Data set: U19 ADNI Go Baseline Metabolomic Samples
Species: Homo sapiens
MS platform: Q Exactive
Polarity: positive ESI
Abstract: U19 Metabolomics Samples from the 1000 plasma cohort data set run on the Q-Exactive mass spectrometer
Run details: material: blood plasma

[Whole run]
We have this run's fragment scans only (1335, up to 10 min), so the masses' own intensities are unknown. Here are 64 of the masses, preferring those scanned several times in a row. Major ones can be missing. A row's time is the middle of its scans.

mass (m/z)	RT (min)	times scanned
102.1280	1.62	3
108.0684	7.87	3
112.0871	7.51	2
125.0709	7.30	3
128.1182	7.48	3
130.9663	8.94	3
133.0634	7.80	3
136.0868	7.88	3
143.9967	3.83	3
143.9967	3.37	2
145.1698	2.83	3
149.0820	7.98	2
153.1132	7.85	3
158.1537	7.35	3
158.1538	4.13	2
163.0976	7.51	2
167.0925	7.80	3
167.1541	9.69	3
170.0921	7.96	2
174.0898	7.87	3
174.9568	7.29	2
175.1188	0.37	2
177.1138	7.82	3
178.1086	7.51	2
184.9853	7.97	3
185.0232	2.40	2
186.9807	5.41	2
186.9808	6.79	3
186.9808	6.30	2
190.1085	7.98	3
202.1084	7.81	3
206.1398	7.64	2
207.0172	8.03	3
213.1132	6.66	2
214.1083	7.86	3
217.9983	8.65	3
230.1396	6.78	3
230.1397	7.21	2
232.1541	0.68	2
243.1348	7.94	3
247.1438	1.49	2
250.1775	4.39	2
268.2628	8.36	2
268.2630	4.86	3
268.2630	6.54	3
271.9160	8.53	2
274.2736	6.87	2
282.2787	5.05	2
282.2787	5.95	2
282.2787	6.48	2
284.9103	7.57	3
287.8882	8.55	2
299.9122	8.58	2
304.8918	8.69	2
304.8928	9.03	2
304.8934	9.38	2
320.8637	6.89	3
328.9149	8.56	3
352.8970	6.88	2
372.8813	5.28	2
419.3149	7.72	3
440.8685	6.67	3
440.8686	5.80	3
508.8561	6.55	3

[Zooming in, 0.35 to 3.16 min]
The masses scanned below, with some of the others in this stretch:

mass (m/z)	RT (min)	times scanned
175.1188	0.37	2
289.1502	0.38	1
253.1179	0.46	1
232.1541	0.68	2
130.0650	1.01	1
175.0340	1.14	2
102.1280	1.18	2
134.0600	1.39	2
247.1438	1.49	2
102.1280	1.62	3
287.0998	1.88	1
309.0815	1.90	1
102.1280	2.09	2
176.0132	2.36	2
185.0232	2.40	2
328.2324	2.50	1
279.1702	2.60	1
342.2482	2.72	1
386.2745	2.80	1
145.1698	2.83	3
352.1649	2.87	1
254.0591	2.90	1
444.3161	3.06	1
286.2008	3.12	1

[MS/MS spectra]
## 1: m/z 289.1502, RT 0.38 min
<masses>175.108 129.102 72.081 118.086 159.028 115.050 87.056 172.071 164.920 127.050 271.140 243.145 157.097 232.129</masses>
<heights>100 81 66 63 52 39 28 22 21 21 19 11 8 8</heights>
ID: C11H21N4O5+; most likely C11H20N4O5 as [M+H]+. No structure assigned. Estimated probability 1.00. Likely class: Polypeptides.
Chance of each structure for C11H20N4O5 [M+H]+:
- 22% CC(C)C(NC(=O)CNC(=O)CNC(=O)CN)C(=O)O (in silico)
- 78% something else
Fragment ions:
- 72.081 C4H10N+
- 87.056 C3H7N2O+
- 115.050 C4H7N2O2+
- 118.086 C5H12NO2+
- 127.050 C5H7N2O2+
- 129.102 C6H13N2O+
- 157.097 C7H13N2O2+
- 159.028 C4H5N3O4+•
- 172.071 C6H10N3O3+
- 175.108 C7H15N2O3+
- 232.129 C9H18N3O4+ (loss of C2H3NO)
- 243.145 C10H19N4O3+ (loss of CH2O2)
- 271.140 C11H19N4O4+ (loss of H2O)

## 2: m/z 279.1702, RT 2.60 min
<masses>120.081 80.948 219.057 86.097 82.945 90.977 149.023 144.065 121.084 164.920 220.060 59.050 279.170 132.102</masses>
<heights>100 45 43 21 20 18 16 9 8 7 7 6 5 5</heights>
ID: C15H23N2O3+; most likely C15H22N2O3 as [M+H]+. No structure assigned. Estimated probability 0.98.
Fragment ions:
- 59.050 C3H7O+
- 86.097 C5H12N+
- 120.081 C8H10N+
- 132.102 C6H14NO2+
- 144.065 C6H10NO3+
- 149.023 C8H5O3+
- 279.170 precursor

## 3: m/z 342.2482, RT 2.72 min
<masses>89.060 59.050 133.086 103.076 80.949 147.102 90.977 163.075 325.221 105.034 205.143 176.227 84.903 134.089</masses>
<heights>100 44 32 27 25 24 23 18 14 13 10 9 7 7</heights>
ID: C15H36NO7+; most likely C15H32O7 as [M+NH4]+. No structure assigned. Estimated probability 0.94.
Chance of each structure for C15H32O7 [M+NH4]+:
- 11% CCOCCOCCOCCOCCOCCOCCOC
- 8% COCCOCCCOCCOCCOCCOCCOC (in silico)
- 3% OCCCOCCCOCCCOCCOCCOCCO (in silico)
- 78% something else
Fragment ions:
- 59.050 C3H7O+
- 89.060 C4H9O2+
- 103.076 C5H11O2+
- 105.034 C7H5O+
- 133.086 C6H13O3+
- 147.102 C7H15O3+
- 163.075 C10H11O2+

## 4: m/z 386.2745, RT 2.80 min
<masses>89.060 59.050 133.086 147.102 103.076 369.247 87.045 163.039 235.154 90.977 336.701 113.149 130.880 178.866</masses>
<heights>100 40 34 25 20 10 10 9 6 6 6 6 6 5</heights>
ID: C17H40NO8+; most likely C17H36O8 as [M+NH4]+. No structure assigned. Estimated probability 0.97.
Fragment ions:
- 59.050 C3H7O+
- 87.045 C4H7O2+
- 89.060 C4H9O2+
- 103.076 C5H11O2+
- 133.086 C6H13O3+
- 147.102 C7H15O3+
- 369.247 C17H37O8+ (loss of NH3)

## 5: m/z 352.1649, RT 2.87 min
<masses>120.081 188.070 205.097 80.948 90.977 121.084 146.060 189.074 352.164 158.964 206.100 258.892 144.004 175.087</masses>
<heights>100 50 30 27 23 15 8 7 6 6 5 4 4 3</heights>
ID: [M+H]+ of C20H21N3O3: H-phe-trp-oh, NC(Cc1ccccc1)C(=O)NC(Cc1c[nH]c2ccccc12)C(=O)O, or an isomer much like it. Estimated probability 0.99.
Fragment ions:
- 120.081 C8H10N+
- 146.060 C9H8NO+
- 188.070 C11H10NO2+
- 205.097 C11H13N2O2+
- 352.164 precursor

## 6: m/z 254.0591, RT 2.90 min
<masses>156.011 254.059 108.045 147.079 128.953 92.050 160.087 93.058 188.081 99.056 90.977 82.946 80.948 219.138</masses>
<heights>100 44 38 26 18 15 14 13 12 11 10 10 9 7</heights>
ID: C10H12N3O3S+; most likely C10H11N3O3S as [M+H]+. No structure assigned. Estimated probability 0.98.
Fragment ions:
- 92.050 C6H6N+
- 93.058 C6H7N+•
- 99.056 C4H7N2O+
- 108.045 C6H6NO+
- 147.079 C8H9N3+•
- 156.011 C6H6NO2S+ (loss of C4H6N2O)
- 160.087 C9H10N3+ (loss of CH2O3S)
- 254.059 precursor

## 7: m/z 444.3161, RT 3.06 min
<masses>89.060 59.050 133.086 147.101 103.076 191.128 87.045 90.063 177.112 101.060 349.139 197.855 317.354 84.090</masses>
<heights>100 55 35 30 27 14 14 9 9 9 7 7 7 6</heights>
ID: C20H46NO9+; most likely C20H42O9 as [M+NH4]+. No structure assigned. Estimated probability 0.96. Likely class: Organooxygen compounds.
Fragment ions:
- 59.050 C3H7O+
- 87.045 C4H7O2+
- 89.060 C4H9O2+
- 101.060 C5H9O2+
- 103.076 C5H11O2+
- 133.086 C6H13O3+
- 147.101 C7H15O3+
- 177.112 C8H17O4+
- 191.128 C9H19O4+

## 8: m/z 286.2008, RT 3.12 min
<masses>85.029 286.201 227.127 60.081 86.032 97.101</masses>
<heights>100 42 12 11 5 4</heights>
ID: The ion is C15H28NO4+. Estimated probability 1.00. Likely class: Fatty Acyls.
Fragment ions:
- 60.081 C3H10N+
- 85.029 C4H5O2+
- 97.101 C7H13+
- 227.127 C12H19O4+ (loss of C3H9N)
- 286.201 precursor

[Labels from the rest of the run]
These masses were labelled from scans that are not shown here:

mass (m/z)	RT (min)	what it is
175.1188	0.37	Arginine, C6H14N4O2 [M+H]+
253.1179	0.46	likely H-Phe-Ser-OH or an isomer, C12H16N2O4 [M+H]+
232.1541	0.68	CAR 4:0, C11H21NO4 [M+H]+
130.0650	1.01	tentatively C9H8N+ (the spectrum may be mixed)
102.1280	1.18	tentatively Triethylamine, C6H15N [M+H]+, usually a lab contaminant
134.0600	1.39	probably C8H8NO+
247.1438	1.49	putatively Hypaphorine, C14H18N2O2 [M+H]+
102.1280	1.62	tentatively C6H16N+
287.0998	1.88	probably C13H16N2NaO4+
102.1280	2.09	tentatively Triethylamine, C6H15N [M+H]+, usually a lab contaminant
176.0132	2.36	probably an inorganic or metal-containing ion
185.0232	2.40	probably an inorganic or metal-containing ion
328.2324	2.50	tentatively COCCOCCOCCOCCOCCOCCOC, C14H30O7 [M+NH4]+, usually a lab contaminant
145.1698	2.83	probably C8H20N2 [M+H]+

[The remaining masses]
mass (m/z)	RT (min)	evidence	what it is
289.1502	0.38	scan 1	probably C11H20N4O5 [M+H]+
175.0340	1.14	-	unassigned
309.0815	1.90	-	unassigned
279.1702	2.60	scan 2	probably C15H22N2O3 [M+H]+
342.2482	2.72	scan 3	probably C15H32O7 [M+NH4]+
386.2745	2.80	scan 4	probably C17H36O8 [M+NH4]+
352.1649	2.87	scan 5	H-phe-trp-oh or an isomer, C20H21N3O3 [M+H]+
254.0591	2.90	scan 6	probably C10H11N3O3S [M+H]+
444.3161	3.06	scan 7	probably C20H42O9 [M+NH4]+
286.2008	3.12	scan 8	C15H28NO4+